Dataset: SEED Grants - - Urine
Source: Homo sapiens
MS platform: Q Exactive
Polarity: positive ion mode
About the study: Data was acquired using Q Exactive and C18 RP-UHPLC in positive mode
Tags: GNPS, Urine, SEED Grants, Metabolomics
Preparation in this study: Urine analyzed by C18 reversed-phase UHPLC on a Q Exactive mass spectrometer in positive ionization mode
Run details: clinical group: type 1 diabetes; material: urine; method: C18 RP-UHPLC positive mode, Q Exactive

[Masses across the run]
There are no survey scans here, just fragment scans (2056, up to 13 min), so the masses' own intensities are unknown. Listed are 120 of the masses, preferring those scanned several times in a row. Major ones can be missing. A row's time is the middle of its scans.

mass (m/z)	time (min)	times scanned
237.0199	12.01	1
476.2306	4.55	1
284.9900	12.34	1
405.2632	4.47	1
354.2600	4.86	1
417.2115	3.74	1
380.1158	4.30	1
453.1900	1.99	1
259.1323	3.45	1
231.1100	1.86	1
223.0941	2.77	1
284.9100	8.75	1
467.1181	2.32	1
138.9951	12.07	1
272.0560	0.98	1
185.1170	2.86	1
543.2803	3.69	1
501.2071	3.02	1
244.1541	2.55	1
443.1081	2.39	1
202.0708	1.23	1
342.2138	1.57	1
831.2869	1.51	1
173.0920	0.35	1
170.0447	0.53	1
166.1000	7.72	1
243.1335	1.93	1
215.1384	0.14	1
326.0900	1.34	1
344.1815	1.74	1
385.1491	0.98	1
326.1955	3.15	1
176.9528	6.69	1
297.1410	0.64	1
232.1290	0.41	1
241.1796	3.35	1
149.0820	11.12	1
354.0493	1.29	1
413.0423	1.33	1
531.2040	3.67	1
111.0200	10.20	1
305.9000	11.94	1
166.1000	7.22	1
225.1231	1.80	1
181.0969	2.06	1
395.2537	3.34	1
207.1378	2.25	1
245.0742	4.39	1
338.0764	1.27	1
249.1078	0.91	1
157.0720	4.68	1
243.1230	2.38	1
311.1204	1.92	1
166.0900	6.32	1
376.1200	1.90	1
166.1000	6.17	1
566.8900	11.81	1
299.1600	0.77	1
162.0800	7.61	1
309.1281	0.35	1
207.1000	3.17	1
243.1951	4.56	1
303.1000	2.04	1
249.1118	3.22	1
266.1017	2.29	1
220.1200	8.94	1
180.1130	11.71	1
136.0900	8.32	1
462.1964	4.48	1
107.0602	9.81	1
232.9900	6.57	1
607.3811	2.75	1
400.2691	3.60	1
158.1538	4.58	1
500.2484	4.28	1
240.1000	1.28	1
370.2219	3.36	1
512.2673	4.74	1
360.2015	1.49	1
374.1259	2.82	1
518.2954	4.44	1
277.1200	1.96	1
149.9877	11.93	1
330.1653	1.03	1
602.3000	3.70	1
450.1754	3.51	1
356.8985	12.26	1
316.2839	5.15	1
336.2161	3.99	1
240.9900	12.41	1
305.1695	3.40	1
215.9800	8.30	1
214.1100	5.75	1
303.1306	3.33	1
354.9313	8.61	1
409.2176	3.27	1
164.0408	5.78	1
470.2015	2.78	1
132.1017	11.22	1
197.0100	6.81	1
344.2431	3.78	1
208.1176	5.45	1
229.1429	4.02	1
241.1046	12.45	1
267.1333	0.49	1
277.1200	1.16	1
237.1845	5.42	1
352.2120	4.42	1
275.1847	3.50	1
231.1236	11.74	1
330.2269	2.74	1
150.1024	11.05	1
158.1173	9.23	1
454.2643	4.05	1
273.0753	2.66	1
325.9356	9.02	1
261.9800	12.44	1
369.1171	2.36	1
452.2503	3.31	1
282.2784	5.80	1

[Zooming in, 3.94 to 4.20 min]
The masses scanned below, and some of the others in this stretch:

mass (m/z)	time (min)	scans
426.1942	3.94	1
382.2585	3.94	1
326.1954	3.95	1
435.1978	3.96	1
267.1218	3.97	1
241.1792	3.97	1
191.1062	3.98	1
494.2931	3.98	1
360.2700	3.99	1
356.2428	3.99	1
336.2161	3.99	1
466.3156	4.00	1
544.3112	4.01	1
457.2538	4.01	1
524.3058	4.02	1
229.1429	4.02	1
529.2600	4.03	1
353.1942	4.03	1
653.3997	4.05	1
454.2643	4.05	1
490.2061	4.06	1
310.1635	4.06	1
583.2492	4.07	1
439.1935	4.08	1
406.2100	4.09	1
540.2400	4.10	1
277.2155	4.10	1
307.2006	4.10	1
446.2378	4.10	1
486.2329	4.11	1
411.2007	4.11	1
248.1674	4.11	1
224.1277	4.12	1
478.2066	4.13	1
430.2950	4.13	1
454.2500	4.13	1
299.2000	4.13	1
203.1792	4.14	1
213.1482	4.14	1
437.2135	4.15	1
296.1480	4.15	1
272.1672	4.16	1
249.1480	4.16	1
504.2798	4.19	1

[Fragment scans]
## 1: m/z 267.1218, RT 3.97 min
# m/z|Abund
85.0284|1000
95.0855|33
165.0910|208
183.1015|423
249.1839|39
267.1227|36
Tentative formulas, best first: C14H19O5+, score 0.87. Assuming C14H19O5+: assigned product ions: 183.1015 C10H15O3+, 165.0910 C10H13O2+, 85.0284 C4H5O2+.

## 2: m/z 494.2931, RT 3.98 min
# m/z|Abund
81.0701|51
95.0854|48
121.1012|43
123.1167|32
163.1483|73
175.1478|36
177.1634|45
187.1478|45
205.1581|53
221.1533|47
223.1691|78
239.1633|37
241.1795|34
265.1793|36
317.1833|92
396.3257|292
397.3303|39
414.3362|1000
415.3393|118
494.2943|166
C27H44NO5S+; most likely C27H43NO5S as [M+H]+. No structure assigned.
Peak assignments:
  m/z 494.2943 precursor
  m/z 414.3362 C27H44NO2+ (SO3 lost)
  m/z 396.3257 C27H42NO+ (H2O4S lost)
  m/z 223.1691 C14H23O2+
  m/z 221.1533 C14H21O2+
  m/z 205.1581 C14H21O+
  m/z 187.1478 C14H19+
  m/z 177.1634 C13H21+
  m/z 163.1483 C12H19+
  m/z 121.1012 C9H13+
  m/z 95.0854 C7H11+
  m/z 81.0701 C6H9+

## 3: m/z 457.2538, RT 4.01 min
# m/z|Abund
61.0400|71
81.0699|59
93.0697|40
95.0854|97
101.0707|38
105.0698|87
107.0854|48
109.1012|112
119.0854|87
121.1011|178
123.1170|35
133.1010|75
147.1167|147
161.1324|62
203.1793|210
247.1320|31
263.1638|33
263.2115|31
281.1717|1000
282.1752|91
Tentative formulas, best first: C22H37N2O8+, score 0.60. Assuming C22H37N2O8+: assigned product ions: 281.1717 C11H25N2O6+, 203.1793 C15H23+, 161.1324 C12H17+, 147.1167 C11H15+, 133.1010 C10H13+, 121.1011 C9H13+, 119.0854 C9H11+, 109.1012 C8H13+, 107.0854 C8H11+, 105.0698 C8H9+, 95.0854 C7H11+, 81.0699 C6H9+.

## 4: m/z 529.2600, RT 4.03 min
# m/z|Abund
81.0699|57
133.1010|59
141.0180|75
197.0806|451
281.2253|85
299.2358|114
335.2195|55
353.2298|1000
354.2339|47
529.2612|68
C24H42NaO11+; most likely C24H42O11 as [M+Na]+. No structure assigned.
Peak assignments:
  m/z 529.2612 precursor
  m/z 353.2298 C18H34NaO5+
  m/z 335.2195 C18H32NaO4+
  m/z 299.2358 C21H31O+
  m/z 281.2253 C21H29+
  m/z 197.0806 C10H13O4+
  m/z 141.0180 C6H5O4+
  m/z 133.1010 C10H13+
  m/z 81.0699 C6H9+

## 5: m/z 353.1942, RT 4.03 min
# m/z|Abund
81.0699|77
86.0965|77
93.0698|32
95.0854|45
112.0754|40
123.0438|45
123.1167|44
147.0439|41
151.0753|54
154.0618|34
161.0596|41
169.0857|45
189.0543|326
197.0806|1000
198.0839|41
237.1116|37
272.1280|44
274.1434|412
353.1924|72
C19H29O6+; most likely C19H28O6 as [M+H]+. No structure assigned.
Peak assignments:
  m/z 353.1924 precursor
  m/z 197.0806 C10H13O4+
  m/z 189.0543 C11H9O3+
  m/z 169.0857 C9H13O3+
  m/z 161.0596 C10H9O2+
  m/z 151.0753 C9H11O2+
  m/z 147.0439 C9H7O2+
  m/z 123.1167 C9H15+
  m/z 123.0438 C7H7O2+
  m/z 95.0854 C7H11+
  m/z 81.0699 C6H9+
Chance of each structure for C19H28O6 [M+H]+:
  COC1=C(OC)C(=O)C(CCCCCCCCCC(=O)O)=C(C)C1=O: 0.08
  COc1c(O)c(C)c(CC=C(C)CCCC(C)C(=O)O)c(O)c1OC (in silico): 0.03
  something else: 0.89

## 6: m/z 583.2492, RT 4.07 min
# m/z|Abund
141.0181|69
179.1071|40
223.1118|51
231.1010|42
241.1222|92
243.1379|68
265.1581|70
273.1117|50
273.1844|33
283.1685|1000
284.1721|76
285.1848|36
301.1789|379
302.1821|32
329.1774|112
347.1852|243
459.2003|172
Tentative formulas, best first: C27H39N2O12+, score 0.25.

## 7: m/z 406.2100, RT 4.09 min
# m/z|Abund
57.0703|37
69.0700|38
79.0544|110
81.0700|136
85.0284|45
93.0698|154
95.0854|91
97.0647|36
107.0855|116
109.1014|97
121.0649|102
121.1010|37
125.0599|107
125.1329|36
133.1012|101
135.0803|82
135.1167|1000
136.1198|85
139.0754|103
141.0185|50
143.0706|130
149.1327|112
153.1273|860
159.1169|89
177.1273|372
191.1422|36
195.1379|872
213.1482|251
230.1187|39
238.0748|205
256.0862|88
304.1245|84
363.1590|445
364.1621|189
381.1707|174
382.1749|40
Low-mass fragments fit 159.1169 C12H15+, 153.1273 C10H17O+, 149.1327 C11H17+, 143.0706 C7H11O3+, 141.0185 C6H5O4+, 135.1167 C10H15+, 135.0803 C9H11O+, 133.1012 C10H13+, 125.0599 C7H9O2+, 121.0649 C8H9O+, 109.1014 C8H13+, 107.0855 C8H11+, 95.0854 C7H11+, 93.0698 C7H9+, 81.0700 C6H9+, 79.0544 C6H7+.

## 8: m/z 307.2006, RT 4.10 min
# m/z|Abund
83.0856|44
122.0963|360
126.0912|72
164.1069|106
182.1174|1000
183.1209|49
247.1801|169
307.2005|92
Tentative composition C17H27N2O3+.
Peak assignments:
  m/z 307.2005 precursor
  m/z 247.1801 C15H23N2O+ (C2H4O2 lost)
  m/z 182.1174 C10H16NO2+
  m/z 164.1069 C10H14NO+
  m/z 126.0912 C7H12NO+
  m/z 122.0963 C8H12N+
  m/z 83.0856 C6H11+

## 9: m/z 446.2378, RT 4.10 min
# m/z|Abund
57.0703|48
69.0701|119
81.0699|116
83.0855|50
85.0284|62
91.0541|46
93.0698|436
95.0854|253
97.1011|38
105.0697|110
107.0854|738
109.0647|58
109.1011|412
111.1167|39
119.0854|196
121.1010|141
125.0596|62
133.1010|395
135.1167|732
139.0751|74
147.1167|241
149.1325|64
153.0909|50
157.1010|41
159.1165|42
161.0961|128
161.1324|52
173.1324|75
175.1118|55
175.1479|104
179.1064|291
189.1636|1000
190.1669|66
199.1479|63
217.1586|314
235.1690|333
C21H36NO9+; most likely C21H32O9 as [M+NH4]+. No structure assigned. Class: Prenol lipids.
Peak assignments:
  m/z 235.1690 C15H23O2+
  m/z 217.1586 C15H21O+
  m/z 199.1479 C15H19+
  m/z 189.1636 C14H21+
  m/z 179.1064 C11H15O2+
  m/z 175.1479 C13H19+
  m/z 175.1118 C12H15O+
  m/z 173.1324 C13H17+
  m/z 161.1324 C12H17+
  m/z 161.0961 C11H13O+
  m/z 159.1165 C12H15+
  m/z 157.1010 C12H13+
  m/z 153.0909 C9H13O2+
  m/z 149.1325 C11H17+
  m/z 147.1167 C11H15+
  m/z 139.0751 C8H11O2+
  m/z 135.1167 C10H15+
  m/z 133.1010 C10H13+
  m/z 125.0596 C7H9O2+
  m/z 121.1010 C9H13+
  m/z 119.0854 C9H11+
  m/z 109.1011 C8H13+
  m/z 109.0647 C7H9O+
  m/z 107.0854 C8H11+
  m/z 105.0697 C8H9+
  m/z 95.0854 C7H11+
  m/z 93.0698 C7H9+
  m/z 91.0541 C7H7+
  m/z 85.0284 C4H5O2+
  m/z 83.0855 C6H11+
  m/z 81.0699 C6H9+
  m/z 69.0701 C5H9+
  m/z 57.0703 C4H9+

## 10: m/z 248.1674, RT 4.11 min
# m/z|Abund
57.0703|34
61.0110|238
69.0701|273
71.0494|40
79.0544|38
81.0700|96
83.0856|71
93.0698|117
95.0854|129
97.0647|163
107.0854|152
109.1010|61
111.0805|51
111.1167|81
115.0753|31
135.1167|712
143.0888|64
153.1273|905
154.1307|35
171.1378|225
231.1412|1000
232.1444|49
Ion formula C12H26NO2S+; adduct and structure open.
Peak assignments:
  m/z 231.1412 C12H23O2S+ (NH3 lost)
  m/z 171.1378 C10H19O2+ (C2H7NS lost)
  m/z 153.1273 C10H17O+
  m/z 143.0888 C8H15S+
  m/z 135.1167 C10H15+
  m/z 111.1167 C8H15+
  m/z 111.0805 C7H11O+
  m/z 109.1010 C8H13+
  m/z 107.0854 C8H11+
  m/z 97.0647 C6H9O+
  m/z 95.0854 C7H11+
  m/z 93.0698 C7H9+
  m/z 83.0856 C6H11+
  m/z 81.0700 C6H9+
  m/z 69.0701 C5H9+
  m/z 61.0110 C2H5S+

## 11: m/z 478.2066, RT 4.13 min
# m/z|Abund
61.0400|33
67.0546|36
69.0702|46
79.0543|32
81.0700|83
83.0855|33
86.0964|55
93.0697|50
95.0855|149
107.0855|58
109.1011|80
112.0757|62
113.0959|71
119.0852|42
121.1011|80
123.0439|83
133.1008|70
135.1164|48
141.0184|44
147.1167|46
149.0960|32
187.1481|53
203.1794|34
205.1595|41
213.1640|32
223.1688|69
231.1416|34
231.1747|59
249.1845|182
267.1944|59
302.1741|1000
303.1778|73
Tentative composition C24H32NO9+. This scan alone may not settle the call.
Peak assignments:
  m/z 302.1741 C18H24NO3+
  m/z 267.1944 C16H27O3+
  m/z 249.1845 C16H25O2+
  m/z 231.1747 C16H23O+
  m/z 223.1688 C14H23O2+
  m/z 205.1595 C14H21O+
  m/z 187.1481 C14H19+
  m/z 147.1167 C11H15+
  m/z 141.0184 C6H5O4+
  m/z 135.1164 C10H15+
  m/z 133.1008 C10H13+
  m/z 123.0439 C7H7O2+
  m/z 121.1011 C9H13+
  m/z 119.0852 C9H11+
  m/z 113.0959 C7H13O+
  m/z 112.0757 C6H10NO+
  m/z 109.1011 C8H13+
  m/z 107.0855 C8H11+
  m/z 95.0855 C7H11+
  m/z 93.0697 C7H9+
  m/z 86.0964 C5H12N+
  m/z 81.0700 C6H9+
  m/z 69.0702 C5H9+

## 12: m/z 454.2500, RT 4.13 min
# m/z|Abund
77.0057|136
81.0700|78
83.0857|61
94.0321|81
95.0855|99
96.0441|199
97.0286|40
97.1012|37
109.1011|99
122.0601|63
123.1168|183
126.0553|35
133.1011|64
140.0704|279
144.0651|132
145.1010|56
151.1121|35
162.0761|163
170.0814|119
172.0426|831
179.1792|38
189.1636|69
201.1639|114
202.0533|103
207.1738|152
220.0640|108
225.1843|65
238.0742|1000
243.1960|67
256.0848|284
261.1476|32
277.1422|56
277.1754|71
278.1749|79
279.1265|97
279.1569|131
Low-mass fragments fit 170.0814 C8H12NO3+, 162.0761 C6H12NO4+, 145.1010 C11H13+, 144.0651 C6H10NO3+, 140.0704 C7H10NO2+, 133.1011 C10H13+, 123.1168 C9H15+, 122.0601 C7H8NO+, 109.1011 C8H13+, 95.0855 C7H11+, 83.0857 C6H11+, 81.0700 C6H9+.

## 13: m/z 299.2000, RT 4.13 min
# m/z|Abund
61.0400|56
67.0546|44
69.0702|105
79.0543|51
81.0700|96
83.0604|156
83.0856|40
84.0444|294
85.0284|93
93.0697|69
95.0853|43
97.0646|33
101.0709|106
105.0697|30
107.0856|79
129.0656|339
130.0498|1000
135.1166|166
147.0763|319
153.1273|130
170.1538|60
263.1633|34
Low-mass fragments fit 153.1273 C10H17O+, 135.1166 C10H15+, 107.0856 C8H11+, 93.0697 C7H9+, 85.0284 C4H5O2+, 84.0444 C4H6NO+, 83.0604 C4H7N2+, 81.0700 C6H9+, 79.0543 C6H7+, 69.0702 C5H9+.

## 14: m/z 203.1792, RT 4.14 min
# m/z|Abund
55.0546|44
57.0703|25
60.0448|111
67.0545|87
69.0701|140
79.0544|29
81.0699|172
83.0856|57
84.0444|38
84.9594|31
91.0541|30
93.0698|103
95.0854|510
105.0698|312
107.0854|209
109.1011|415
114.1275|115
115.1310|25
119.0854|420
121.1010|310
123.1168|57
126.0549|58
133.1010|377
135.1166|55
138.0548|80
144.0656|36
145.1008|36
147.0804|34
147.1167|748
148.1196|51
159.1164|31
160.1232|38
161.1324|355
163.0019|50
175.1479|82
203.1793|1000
Ion formula C15H23+; adduct and structure open.
Peak assignments:
  m/z 203.1793 precursor
  m/z 175.1479 C13H19+ (C2H4 lost)
  m/z 161.1324 C12H17+ (C3H6 lost)
  m/z 159.1164 C12H15+ (C3H8 lost)
  m/z 147.1167 C11H15+ (C4H8 lost)
  m/z 145.1008 C11H13+ (C4H10 lost)
  m/z 135.1166 C10H15+ (C5H8 lost)
  m/z 133.1010 C10H13+ (C5H10 lost)
  m/z 123.1168 C9H15+ (C6H8 lost)
  m/z 121.1010 C9H13+ (C6H10 lost)
  m/z 119.0854 C9H11+ (C6H12 lost)
  m/z 109.1011 C8H13+ (C7H10 lost)
  m/z 107.0854 C8H11+ (C7H12 lost)
  m/z 105.0698 C8H9+ (C7H14 lost)
  m/z 95.0854 C7H11+
  m/z 93.0698 C7H9+
  m/z 83.0856 C6H11+
  m/z 81.0699 C6H9+
  m/z 69.0701 C5H9+
  m/z 67.0545 C5H7+
  m/z 55.0546 C4H7+

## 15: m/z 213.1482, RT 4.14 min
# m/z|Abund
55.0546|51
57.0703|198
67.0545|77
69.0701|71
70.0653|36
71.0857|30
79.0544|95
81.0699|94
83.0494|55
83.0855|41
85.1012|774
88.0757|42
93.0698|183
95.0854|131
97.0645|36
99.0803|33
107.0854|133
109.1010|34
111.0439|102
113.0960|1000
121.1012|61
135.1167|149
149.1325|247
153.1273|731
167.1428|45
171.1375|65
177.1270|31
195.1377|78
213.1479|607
Ion formula C12H21O3+; adduct and structure open.
Peak assignments:
  m/z 213.1479 precursor
  m/z 195.1377 C12H19O2+ (H2O lost)
  m/z 171.1375 C10H19O2+ (C2H2O lost)
  m/z 167.1428 C11H19O+ (CH2O2 lost)
  m/z 153.1273 C10H17O+ (C2H4O2 lost)
  m/z 149.1325 C11H17+ (CH2O2 + H2O lost)
  m/z 135.1167 C10H15+ (C2H6O3 lost)
  m/z 121.1012 C9H13+ (C3H8O3 lost)
  m/z 113.0960 C7H13O+
  m/z 111.0439 C6H7O2+
  m/z 107.0854 C8H11+
  m/z 95.0854 C7H11+
  m/z 93.0698 C7H9+
  m/z 85.1012 C6H13+
  m/z 83.0855 C6H11+
  m/z 83.0494 C5H7O+
  m/z 81.0699 C6H9+
  m/z 79.0544 C6H7+
  m/z 69.0701 C5H9+
  m/z 67.0545 C5H7+
  m/z 57.0703 C4H9+
  m/z 55.0546 C4H7+

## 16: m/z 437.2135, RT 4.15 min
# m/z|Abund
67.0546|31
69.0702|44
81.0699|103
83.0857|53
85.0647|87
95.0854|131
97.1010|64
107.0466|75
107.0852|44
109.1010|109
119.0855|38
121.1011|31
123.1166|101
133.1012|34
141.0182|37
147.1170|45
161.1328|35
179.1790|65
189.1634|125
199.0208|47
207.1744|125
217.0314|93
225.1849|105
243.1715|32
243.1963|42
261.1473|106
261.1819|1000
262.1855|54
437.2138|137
C21H34NaO8+; most likely C21H34O8 as [M+Na]+. No structure assigned.
Peak assignments:
  m/z 437.2138 precursor
  m/z 261.1819 C15H26NaO2+
  m/z 261.1473 C16H21O3+
  m/z 243.1963 C14H27O3+
  m/z 225.1849 C14H25O2+
  m/z 217.0314 C6H10NaO7+
  m/z 207.1744 C14H23O+
  m/z 199.0208 C6H8NaO6+
  m/z 189.1634 C14H21+
  m/z 179.1790 C13H23+
  m/z 147.1170 C11H15+
  m/z 123.1166 C9H15+
  m/z 109.1010 C8H13+
  m/z 107.0852 C8H11+
  m/z 107.0466 C5H8NaO+
  m/z 97.1010 C7H13+
  m/z 95.0854 C7H11+
  m/z 85.0647 C5H9O+
  m/z 83.0857 C6H11+
  m/z 81.0699 C6H9+
  m/z 69.0702 C5H9+

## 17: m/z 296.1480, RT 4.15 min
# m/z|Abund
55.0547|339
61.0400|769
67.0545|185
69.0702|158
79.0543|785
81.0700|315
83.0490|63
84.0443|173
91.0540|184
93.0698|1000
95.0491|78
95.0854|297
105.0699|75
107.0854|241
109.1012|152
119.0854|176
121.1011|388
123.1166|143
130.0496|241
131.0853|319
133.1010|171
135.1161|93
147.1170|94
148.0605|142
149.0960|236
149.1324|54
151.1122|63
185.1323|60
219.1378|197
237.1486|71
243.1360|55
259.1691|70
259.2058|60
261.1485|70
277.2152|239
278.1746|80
C15H22NO5+; most likely C15H21NO5 as [M+H]+. No structure assigned. Class: Carboxylic acids and derivatives.
Peak assignments:
  m/z 237.1486 C14H21O3+ (CHNO2 lost)
  m/z 219.1378 C14H19O2+ (CH3NO3 lost)
  m/z 185.1323 C14H17+
  m/z 151.1122 C10H15O+
  m/z 149.1324 C11H17+
  m/z 149.0960 C10H13O+
  m/z 148.0605 C5H10NO4+
  m/z 147.1170 C11H15+
  m/z 135.1161 C10H15+
  m/z 133.1010 C10H13+
  m/z 131.0853 C10H11+
  m/z 130.0496 C5H8NO3+
  m/z 123.1166 C9H15+
  m/z 121.1011 C9H13+
  m/z 119.0854 C9H11+
  m/z 109.1012 C8H13+
  m/z 107.0854 C8H11+
  m/z 105.0699 C8H9+
  m/z 95.0854 C7H11+
  m/z 95.0491 C6H7O+
  m/z 93.0698 C7H9+
  m/z 91.0540 C7H7+
  m/z 84.0443 C4H6NO+
  m/z 83.0490 C5H7O+
  m/z 81.0700 C6H9+
  m/z 79.0543 C6H7+
  m/z 69.0702 C5H9+
  m/z 67.0545 C5H7+
  m/z 55.0547 C4H7+

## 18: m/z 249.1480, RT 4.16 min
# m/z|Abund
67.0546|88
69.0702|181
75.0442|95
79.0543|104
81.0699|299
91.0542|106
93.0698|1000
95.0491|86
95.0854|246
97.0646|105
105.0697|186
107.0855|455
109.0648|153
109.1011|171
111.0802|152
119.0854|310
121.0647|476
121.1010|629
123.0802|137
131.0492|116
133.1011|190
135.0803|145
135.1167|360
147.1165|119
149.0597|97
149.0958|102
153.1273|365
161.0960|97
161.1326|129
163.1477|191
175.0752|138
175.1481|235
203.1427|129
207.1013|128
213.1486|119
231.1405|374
C15H21O3+; most likely C15H20O3 as [M+H]+. No structure assigned.
Peak assignments:
  m/z 207.1013 C12H15O3+ (C3H6 lost)
  m/z 203.1427 C14H19O+ (CH2O2 lost)
  m/z 175.1481 C13H19+ (C2H2O3 lost)
  m/z 175.0752 C11H11O2+ (C4H10O lost)
  m/z 163.1477 C12H19+ (C3H2O3 lost)
  m/z 161.1326 C12H17+ (C3H4O3 lost)
  m/z 161.0960 C11H13O+ (C4H8O2 lost)
  m/z 153.1273 C10H17O+ (C5H4O2 lost)
  m/z 149.0958 C10H13O+
  m/z 149.0597 C9H9O2+
  m/z 147.1165 C11H15+
  m/z 135.1167 C10H15+
  m/z 135.0803 C9H11O+
  m/z 133.1011 C10H13+
  m/z 131.0492 C9H7O+
  m/z 123.0802 C8H11O+
  m/z 121.1010 C9H13+
  m/z 121.0647 C8H9O+
  m/z 119.0854 C9H11+
  m/z 111.0802 C7H11O+
  m/z 109.1011 C8H13+
  m/z 109.0648 C7H9O+
  m/z 107.0855 C8H11+
  m/z 105.0697 C8H9+
  m/z 97.0646 C6H9O+
  m/z 95.0854 C7H11+
  m/z 95.0491 C6H7O+
  m/z 93.0698 C7H9+
  m/z 91.0542 C7H7+
  m/z 81.0699 C6H9+
  m/z 79.0543 C6H7+
  m/z 75.0442 C3H7O2+
  m/z 69.0702 C5H9+
  m/z 67.0546 C5H7+

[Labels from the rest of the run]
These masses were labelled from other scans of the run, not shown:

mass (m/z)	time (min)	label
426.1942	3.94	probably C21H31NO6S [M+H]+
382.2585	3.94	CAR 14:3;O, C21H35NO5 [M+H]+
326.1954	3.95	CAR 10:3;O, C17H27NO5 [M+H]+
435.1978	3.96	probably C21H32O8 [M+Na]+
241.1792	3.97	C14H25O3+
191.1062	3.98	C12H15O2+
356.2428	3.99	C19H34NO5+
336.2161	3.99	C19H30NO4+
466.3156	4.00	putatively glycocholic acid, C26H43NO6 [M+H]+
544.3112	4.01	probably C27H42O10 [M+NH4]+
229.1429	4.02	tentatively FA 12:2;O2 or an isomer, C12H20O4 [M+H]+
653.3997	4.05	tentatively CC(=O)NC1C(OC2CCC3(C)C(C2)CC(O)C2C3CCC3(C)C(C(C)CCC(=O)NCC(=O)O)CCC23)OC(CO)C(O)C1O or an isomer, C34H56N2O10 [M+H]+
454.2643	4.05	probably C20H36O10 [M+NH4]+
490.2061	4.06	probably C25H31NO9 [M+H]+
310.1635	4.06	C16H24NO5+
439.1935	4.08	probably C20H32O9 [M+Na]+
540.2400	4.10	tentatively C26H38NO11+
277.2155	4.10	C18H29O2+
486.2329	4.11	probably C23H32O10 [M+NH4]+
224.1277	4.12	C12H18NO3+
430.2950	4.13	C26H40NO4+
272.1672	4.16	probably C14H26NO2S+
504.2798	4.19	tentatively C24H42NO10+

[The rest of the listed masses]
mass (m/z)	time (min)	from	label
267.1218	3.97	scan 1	unknown
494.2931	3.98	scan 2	probably C27H43NO5S [M+H]+
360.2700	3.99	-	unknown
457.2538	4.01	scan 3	unknown
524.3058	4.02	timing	probably [M+NH4]+ of the molecule that gives 529.2600 (C24H42O11)
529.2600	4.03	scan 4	probably C24H42O11 [M+Na]+
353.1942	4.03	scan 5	probably C19H28O6 [M+H]+
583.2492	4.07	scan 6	unknown
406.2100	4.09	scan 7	unknown
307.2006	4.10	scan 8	tentatively C17H27N2O3+
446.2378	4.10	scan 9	probably C21H32O9 [M+NH4]+
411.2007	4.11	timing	probably [M+H-H2O]+ of the molecule that gives 446.2378 (C21H32O9)
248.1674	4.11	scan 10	C12H26NO2S+
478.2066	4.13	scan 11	tentatively C24H32NO9+
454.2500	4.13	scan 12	unknown
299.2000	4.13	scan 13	unknown
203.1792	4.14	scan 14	C15H23+
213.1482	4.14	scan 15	C12H21O3+
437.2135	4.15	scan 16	probably C21H34O8 [M+Na]+
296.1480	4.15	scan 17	probably C15H21NO5 [M+H]+
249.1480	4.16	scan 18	probably C15H20O3 [M+H]+

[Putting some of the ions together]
- At 4.03 min, 2 masses probably come from one molecule, C24H42O11: 529.2600 [M+Na]+ and 524.3058 [M+NH4]+.
- At 4.10 min, 2 masses probably come from one molecule, C21H32O9: 446.2378 [M+NH4]+ and 411.2007 [M+H-H2O]+.